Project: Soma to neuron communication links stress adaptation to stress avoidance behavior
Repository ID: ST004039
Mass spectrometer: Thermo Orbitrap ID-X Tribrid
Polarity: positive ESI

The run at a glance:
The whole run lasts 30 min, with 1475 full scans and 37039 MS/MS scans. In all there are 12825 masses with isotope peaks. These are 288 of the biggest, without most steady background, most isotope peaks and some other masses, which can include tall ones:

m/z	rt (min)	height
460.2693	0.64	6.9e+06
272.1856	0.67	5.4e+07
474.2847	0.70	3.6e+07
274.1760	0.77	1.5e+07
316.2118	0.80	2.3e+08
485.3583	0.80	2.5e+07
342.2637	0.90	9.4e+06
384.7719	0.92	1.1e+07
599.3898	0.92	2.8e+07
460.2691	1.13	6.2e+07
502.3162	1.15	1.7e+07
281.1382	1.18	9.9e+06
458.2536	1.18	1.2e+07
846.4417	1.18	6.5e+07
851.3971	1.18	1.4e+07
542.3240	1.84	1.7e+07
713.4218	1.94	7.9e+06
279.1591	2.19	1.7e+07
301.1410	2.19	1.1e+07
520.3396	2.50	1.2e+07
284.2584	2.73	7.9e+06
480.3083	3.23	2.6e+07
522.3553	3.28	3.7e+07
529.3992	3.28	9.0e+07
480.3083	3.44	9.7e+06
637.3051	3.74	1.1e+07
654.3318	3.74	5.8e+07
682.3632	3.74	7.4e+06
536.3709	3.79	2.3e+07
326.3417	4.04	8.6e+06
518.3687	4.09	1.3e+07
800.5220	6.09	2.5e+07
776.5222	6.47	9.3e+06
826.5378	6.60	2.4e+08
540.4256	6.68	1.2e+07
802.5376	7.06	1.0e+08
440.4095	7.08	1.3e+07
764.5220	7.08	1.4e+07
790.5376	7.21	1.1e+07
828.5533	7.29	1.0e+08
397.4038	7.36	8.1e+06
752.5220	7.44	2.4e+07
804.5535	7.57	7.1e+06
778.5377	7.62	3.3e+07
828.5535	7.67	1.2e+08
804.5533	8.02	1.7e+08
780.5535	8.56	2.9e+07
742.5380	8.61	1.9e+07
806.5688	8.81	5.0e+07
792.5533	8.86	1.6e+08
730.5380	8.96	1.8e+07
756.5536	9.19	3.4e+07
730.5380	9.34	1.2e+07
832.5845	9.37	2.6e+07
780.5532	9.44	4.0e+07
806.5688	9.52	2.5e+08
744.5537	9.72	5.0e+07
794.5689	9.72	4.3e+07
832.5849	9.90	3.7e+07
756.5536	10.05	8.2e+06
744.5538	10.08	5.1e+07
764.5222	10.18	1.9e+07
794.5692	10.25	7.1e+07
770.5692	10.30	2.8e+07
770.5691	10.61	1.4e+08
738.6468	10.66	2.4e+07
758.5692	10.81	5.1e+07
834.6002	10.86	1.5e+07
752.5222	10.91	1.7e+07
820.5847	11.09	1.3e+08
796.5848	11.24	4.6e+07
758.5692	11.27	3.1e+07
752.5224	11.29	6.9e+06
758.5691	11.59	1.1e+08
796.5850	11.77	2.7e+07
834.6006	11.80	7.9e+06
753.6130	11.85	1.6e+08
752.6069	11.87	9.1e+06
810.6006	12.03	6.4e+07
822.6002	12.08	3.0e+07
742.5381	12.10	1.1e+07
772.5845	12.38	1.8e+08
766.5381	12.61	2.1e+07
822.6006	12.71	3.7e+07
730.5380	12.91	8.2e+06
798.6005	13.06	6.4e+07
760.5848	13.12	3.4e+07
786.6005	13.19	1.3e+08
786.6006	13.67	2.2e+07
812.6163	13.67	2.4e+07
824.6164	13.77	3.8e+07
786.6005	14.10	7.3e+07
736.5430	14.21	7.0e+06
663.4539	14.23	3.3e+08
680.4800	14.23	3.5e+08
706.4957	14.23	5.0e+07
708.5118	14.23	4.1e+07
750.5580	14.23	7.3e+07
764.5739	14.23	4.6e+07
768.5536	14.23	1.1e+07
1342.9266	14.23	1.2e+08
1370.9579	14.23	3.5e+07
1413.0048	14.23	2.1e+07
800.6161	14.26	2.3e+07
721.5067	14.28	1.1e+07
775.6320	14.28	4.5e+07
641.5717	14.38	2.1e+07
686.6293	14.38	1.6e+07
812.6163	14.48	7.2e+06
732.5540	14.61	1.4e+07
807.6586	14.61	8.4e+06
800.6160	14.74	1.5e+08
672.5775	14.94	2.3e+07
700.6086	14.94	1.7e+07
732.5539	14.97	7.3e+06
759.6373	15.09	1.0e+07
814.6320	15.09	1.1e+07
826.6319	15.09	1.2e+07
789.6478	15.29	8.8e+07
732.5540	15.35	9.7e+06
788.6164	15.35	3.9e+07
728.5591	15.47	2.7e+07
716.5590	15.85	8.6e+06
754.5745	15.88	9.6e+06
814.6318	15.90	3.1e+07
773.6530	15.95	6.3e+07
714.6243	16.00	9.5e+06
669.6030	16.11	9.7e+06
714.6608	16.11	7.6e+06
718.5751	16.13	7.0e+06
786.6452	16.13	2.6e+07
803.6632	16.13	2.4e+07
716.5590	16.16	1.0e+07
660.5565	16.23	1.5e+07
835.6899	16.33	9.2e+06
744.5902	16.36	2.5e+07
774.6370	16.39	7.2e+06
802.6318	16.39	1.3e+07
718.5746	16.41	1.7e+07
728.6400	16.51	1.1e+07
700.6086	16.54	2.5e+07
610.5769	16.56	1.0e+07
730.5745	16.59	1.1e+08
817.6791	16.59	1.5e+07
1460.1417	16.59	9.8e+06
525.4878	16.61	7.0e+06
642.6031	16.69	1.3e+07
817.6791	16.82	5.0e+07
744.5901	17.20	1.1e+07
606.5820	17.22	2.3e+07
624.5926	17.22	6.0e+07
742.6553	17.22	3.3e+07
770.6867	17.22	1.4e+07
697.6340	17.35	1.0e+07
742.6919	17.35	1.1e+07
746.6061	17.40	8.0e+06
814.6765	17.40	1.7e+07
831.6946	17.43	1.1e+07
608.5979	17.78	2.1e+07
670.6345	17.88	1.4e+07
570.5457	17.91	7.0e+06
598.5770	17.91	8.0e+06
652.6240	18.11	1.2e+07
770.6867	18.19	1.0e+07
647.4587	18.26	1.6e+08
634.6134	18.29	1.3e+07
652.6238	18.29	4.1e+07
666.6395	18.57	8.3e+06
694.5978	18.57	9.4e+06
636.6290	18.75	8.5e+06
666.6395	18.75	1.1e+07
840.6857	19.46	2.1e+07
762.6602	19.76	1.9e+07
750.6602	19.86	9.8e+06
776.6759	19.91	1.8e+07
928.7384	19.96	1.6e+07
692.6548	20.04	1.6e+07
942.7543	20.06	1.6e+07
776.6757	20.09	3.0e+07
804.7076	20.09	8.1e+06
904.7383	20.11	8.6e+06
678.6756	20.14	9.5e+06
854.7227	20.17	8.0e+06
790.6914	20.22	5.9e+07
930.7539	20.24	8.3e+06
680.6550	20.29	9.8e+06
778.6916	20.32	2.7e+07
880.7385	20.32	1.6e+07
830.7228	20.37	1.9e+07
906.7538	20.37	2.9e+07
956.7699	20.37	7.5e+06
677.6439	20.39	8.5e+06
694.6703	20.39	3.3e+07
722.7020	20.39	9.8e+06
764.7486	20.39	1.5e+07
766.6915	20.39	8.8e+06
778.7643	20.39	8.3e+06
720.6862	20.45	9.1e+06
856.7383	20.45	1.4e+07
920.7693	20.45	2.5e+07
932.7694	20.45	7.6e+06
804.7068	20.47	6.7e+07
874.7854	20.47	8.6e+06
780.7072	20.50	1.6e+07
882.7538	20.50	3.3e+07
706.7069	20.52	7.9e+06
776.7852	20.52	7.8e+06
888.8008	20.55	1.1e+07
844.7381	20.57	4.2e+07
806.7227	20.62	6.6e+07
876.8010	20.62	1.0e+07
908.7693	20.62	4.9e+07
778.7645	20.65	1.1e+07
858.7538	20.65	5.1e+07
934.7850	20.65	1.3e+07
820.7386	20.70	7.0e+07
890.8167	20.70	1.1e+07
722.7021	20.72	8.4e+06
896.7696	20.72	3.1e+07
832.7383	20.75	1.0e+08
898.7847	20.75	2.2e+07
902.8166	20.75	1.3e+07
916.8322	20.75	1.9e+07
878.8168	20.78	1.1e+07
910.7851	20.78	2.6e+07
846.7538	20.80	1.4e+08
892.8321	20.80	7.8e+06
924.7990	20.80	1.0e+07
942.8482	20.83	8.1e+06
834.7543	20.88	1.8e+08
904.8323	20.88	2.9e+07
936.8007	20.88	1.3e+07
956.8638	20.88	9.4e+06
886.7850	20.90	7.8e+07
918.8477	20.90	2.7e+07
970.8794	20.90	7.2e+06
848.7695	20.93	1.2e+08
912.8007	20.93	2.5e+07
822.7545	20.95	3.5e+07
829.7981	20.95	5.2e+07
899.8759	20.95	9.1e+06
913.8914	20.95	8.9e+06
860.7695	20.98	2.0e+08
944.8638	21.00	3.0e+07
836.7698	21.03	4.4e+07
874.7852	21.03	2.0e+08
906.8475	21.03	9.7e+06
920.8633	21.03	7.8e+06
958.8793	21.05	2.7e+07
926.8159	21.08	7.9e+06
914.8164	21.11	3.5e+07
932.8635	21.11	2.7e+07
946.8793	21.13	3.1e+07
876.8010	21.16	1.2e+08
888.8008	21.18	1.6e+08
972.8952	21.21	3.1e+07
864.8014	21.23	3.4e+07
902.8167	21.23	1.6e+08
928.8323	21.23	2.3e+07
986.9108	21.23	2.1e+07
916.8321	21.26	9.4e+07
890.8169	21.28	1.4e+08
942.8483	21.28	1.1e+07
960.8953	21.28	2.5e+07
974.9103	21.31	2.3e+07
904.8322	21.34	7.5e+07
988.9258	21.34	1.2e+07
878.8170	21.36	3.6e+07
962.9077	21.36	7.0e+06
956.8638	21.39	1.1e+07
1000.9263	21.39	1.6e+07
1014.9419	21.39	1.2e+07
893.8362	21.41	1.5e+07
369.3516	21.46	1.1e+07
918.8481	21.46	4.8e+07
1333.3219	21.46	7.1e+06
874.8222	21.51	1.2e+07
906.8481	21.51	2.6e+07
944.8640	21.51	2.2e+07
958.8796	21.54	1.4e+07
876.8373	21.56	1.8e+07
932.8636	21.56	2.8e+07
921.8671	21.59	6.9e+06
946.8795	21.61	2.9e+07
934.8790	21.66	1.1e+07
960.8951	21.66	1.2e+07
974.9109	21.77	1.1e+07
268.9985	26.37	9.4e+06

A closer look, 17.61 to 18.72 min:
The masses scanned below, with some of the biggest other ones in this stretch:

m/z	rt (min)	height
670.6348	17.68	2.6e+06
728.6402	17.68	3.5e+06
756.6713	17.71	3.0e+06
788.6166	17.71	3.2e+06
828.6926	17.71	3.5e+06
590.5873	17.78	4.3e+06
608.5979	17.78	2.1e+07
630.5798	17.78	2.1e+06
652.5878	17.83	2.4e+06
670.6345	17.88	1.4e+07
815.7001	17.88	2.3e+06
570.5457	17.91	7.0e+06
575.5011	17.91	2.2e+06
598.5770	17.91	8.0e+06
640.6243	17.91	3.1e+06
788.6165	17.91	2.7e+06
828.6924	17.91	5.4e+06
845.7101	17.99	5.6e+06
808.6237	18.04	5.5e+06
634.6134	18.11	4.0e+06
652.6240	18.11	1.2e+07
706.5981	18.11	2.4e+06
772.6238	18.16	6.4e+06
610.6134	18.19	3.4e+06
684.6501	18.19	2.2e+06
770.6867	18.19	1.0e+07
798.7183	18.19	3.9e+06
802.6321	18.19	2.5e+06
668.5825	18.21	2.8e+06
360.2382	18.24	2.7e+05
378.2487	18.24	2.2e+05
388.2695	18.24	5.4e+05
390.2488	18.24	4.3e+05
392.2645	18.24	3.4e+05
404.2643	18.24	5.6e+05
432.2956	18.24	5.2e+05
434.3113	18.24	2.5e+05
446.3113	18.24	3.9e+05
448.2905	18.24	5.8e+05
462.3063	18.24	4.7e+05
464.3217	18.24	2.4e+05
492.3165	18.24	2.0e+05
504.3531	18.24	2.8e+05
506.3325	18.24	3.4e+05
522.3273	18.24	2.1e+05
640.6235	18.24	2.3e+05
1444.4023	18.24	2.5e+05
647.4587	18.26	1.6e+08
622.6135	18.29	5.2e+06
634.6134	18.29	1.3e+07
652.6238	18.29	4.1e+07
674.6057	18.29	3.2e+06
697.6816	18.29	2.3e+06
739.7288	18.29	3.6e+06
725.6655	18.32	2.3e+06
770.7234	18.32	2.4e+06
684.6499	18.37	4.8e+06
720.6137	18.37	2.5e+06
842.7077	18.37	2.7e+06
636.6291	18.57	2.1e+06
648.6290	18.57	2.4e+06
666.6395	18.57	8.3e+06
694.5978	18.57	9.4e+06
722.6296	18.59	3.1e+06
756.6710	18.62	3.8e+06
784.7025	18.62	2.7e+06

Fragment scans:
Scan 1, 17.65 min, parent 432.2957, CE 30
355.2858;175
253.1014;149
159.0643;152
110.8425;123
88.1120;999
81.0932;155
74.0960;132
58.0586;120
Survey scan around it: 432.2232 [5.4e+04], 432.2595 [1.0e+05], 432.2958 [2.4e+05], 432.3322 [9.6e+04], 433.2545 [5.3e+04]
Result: Tentative composition C22H42NO7+. A better scan would help confirm this. The spectrum may be mixed.

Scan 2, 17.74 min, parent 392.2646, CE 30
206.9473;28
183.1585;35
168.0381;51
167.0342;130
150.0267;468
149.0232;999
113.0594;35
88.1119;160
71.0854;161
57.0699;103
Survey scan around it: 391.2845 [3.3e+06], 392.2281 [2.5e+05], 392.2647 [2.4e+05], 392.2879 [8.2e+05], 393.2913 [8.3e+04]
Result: Tentative composition C19H38NO7+. Another ion of the same compound would help confirm this. The spectrum may be mixed.

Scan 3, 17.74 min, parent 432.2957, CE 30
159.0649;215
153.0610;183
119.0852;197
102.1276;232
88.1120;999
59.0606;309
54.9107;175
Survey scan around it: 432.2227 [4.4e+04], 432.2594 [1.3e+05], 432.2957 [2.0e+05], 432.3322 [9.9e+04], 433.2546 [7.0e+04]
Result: Fragments: 159.0649 C7H11O4+, 119.0852 C9H11+, 102.1276 C6H16N+, 88.1120 C5H14N+. Tentative composition C22H42NO7+. The spectrum may be mixed.
Candidates for C22H38O7 [M+NH4]+, with the chance of each:
- 0.14 Ascorbyl palmitate, CCCCCCCCCCCCCCCC(=O)OCC(O)C1OC(=O)C(O)=C1O
- 0.86 not listed

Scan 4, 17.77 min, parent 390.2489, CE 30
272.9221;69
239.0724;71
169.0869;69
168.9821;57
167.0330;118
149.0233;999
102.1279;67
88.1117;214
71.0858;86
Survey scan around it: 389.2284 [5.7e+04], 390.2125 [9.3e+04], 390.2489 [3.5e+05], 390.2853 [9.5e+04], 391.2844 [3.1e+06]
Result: Small ions: 102.1279 C6H16N+, 88.1117 C5H14N+, 71.0858 C5H11+.

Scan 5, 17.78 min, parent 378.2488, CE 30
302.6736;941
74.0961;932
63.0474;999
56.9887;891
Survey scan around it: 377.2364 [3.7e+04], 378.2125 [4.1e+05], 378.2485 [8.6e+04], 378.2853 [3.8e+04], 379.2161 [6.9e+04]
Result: Tentative composition C18H36NO7+. A better scan would help confirm this. Some main peaks are unassigned, so the spectrum may be mixed. The spectrum may be mixed.

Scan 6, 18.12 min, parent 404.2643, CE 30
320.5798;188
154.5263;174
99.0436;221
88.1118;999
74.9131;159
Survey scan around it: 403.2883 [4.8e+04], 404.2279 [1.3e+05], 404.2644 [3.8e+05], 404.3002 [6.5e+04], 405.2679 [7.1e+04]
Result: Tentative composition C20H38NO7+. A better scan would help confirm this.

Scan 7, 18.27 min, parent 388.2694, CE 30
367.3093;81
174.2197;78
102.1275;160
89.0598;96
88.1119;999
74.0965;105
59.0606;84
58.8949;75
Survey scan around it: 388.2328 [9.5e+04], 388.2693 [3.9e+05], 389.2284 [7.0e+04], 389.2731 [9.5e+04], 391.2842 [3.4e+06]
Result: Tentative composition C20H38NO6+. A better scan would help confirm this.

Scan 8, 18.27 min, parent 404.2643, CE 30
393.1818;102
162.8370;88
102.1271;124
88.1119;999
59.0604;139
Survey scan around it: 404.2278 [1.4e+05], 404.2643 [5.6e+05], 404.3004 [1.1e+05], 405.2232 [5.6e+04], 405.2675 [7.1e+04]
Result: Tentative composition C20H38NO7+. A better scan would help confirm this.

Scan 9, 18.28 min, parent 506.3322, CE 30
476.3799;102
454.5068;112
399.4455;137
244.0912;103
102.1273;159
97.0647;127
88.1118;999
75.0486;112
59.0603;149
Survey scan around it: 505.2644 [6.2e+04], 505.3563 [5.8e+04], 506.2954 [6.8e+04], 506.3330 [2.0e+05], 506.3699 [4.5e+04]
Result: Small ions: 102.1273 C6H16N+, 97.0647 C6H9O+, 88.1118 C5H14N+, 59.0603 C2H7N2+.

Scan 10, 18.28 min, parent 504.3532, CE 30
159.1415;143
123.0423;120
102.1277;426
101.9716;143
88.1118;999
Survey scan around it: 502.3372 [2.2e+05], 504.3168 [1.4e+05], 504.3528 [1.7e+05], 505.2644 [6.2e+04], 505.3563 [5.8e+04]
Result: Small ions: 102.1277 C6H16N+, 88.1118 C5H14N+.

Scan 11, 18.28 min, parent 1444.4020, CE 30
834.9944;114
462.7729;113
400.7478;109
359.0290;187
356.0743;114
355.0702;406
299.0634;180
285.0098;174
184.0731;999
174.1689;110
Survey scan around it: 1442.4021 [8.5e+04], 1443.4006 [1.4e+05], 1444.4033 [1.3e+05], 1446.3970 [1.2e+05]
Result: Likely siloxane background ion.

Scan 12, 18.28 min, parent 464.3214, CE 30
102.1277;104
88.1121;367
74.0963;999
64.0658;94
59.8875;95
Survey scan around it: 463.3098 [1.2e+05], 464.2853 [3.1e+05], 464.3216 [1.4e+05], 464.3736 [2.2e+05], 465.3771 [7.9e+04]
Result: Ranked ion formulas (unconfirmed): C23H46NO8+ 0.67. Small ions: 102.1277 C6H16N+, 88.1121 C5H14N+, 74.0963 C4H12N+. The spectrum may be mixed.

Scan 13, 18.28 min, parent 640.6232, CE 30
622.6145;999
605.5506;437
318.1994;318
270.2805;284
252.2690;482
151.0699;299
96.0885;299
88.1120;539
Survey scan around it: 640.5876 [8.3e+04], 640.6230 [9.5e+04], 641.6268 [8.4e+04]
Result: Peaks explained: 252.2690 C17H34N+, 88.1120 C5H14N+. Composition C40H82NO4+; not identified further.

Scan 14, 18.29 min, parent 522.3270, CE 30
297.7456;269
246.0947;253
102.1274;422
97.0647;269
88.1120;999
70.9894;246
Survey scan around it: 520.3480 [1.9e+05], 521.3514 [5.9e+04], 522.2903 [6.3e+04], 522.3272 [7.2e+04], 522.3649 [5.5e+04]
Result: Small ions: 102.1274 C6H16N+, 97.0647 C6H9O+, 88.1120 C5H14N+. The spectrum may be mixed.

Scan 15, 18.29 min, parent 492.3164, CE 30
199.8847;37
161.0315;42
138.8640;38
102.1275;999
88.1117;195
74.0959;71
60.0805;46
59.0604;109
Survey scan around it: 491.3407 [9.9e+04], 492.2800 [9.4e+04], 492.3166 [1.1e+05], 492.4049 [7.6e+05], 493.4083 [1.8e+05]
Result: Small ions: 102.1275 C6H16N+, 88.1117 C5H14N+, 74.0959 C4H12N+, 59.0604 C2H7N2+. The spectrum may be mixed.

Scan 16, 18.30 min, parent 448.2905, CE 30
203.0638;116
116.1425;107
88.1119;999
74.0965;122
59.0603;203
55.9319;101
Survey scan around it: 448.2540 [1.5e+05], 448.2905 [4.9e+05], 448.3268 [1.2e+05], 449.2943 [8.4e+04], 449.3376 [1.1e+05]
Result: Small ions: 88.1119 C5H14N+, 74.0965 C4H12N+, 59.0603 C2H7N2+.

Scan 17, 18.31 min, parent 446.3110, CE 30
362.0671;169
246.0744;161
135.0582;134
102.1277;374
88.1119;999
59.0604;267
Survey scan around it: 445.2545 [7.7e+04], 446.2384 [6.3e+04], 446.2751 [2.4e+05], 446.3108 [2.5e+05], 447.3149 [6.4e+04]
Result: Small ions: 102.1277 C6H16N+, 88.1119 C5H14N+, 59.0604 C2H7N2+. The spectrum may be mixed.

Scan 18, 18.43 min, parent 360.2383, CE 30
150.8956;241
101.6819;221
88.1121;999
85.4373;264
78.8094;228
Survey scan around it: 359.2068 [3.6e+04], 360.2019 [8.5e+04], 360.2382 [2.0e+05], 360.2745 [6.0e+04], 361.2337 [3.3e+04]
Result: Tentative composition C18H34NO6+. Another ion of the same compound would help confirm this.

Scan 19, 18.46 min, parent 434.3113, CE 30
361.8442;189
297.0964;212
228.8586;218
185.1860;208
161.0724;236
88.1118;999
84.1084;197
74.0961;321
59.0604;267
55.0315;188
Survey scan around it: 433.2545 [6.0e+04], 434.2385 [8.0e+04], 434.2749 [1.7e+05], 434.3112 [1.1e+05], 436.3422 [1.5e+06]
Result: Tentative composition C22H44NO7+. Some main peaks are unassigned, so the spectrum may be mixed. The spectrum may be mixed.

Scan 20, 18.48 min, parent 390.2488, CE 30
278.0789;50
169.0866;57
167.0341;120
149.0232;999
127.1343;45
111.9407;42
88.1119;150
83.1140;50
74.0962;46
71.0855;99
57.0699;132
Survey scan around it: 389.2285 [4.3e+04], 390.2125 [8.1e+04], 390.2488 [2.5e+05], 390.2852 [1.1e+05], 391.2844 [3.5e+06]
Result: Tentative composition C19H36NO7+. Another ion of the same compound would help confirm this.

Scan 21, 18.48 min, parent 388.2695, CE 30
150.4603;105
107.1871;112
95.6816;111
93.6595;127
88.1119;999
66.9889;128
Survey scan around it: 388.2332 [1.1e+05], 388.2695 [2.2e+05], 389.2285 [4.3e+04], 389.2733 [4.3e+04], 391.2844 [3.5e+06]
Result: Tentative composition C20H38NO6+. A better scan would help confirm this. The spectrum may be mixed.

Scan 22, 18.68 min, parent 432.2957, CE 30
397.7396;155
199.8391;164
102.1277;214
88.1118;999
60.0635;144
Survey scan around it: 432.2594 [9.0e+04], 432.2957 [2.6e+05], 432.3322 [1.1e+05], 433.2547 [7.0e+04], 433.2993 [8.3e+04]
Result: Tentative composition C22H42NO7+. A better scan would help confirm this. The spectrum may be mixed.

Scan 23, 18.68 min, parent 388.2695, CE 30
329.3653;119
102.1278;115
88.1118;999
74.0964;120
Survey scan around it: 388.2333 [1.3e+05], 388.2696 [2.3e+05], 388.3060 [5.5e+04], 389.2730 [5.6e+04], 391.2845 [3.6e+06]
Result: Tentative composition C20H38NO6+. A better scan would help confirm this. The spectrum may be mixed.

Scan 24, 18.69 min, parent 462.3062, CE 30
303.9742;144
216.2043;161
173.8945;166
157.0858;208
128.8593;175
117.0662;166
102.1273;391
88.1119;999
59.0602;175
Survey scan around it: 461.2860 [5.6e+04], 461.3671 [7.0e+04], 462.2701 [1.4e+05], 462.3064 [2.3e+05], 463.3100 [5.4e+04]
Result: Ranked ion formulas (unconfirmed): C23H44NO8+ 0.63. Small ions: 157.0858 C8H13O3+, 102.1273 C6H16N+, 88.1119 C5H14N+.

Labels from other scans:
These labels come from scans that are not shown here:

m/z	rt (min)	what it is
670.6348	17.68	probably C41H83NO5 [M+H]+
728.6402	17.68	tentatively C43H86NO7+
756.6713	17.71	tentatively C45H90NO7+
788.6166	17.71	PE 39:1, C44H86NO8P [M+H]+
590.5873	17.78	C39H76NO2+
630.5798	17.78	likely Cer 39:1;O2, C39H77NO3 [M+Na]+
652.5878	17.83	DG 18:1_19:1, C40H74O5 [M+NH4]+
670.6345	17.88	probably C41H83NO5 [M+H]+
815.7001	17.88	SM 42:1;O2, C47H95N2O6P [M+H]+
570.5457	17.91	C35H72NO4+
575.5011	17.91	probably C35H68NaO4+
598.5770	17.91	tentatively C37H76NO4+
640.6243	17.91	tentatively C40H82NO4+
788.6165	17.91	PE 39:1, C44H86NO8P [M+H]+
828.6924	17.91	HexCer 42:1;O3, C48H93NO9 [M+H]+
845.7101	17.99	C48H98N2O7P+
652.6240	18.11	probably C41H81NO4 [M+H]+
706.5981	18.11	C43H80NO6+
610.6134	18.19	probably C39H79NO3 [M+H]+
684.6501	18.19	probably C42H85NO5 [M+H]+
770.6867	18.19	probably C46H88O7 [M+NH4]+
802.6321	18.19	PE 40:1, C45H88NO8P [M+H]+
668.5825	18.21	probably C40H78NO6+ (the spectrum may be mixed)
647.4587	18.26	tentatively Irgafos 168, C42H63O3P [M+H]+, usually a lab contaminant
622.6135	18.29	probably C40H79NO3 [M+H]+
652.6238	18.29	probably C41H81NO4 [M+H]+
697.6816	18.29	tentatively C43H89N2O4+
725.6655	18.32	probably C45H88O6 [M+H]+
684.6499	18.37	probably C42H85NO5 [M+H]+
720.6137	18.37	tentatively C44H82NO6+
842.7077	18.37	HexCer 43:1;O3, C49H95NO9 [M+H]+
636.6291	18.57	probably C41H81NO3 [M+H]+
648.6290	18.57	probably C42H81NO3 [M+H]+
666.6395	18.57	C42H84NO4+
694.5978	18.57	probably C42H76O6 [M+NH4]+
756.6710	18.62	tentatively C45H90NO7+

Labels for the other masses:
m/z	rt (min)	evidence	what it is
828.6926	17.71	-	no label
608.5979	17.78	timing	probably [M+H]+ of the molecule that gives 630.5798 (likely Cer 39:1;O2)
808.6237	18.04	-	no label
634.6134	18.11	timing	probably [M+H-H2O]+ of the molecule that gives 652.6240 (C41H81NO4)
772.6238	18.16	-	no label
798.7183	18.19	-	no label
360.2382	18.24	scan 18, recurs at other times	tentatively C18H34NO6+ (perhaps background, or a peak's tail)
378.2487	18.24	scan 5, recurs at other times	tentatively C18H36NO7+ (the spectrum may be mixed) (perhaps background, or a peak's tail)
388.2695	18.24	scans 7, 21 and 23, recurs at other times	tentatively C20H38NO6+ (perhaps background, or a peak's tail)
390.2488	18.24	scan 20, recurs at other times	tentatively C19H36NO7+ (perhaps background, or a peak's tail)
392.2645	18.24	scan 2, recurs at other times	tentatively C19H38NO7+ (the spectrum may be mixed) (perhaps background, or a peak's tail)
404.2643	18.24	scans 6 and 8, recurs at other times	tentatively C20H38NO7+ (perhaps background, or a peak's tail)
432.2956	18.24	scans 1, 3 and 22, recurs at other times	tentatively C22H42NO7+ (the spectrum may be mixed) (perhaps background, or a peak's tail)
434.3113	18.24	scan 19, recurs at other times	tentatively C22H44NO7+ (the spectrum may be mixed) (perhaps background, or a peak's tail)
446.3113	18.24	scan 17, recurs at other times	no label (perhaps background, or a peak's tail)
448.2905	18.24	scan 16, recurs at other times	no label (perhaps background, or a peak's tail)
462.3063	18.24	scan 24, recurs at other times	no label (perhaps background, or a peak's tail)
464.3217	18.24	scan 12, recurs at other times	no label (perhaps background, or a peak's tail)
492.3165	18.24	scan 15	no label
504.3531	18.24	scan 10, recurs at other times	no label (perhaps background, or a peak's tail)
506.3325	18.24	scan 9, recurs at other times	no label (perhaps background, or a peak's tail)
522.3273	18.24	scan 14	no label
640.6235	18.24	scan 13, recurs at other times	probably C40H82NO4+ (perhaps background, or a peak's tail)
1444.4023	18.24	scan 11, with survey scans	probably an isotope peak of 1443.4020
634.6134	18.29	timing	probably [M+H-H2O]+ of the molecule that gives 652.6238 (C41H81NO4)
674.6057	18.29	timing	probably [M+Na]+ of the molecule that gives 652.6238 (C41H81NO4)
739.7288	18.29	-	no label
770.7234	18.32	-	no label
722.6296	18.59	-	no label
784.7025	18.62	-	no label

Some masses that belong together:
- At 17.78 min, 2 masses probably come from one molecule, likely Cer 39:1;O2 (C39H77NO3): 630.5798 [M+Na]+ and 608.5979 [M+H]+.
- At 18.11 min, 2 masses probably come from one molecule, C41H81NO4: 652.6240 [M+H]+ and 634.6134 [M+H-H2O]+.
- At 18.29 min, 3 masses probably come from one molecule, C41H81NO4: 652.6238 [M+H]+, 674.6057 [M+Na]+ and 634.6134 [M+H-H2O]+.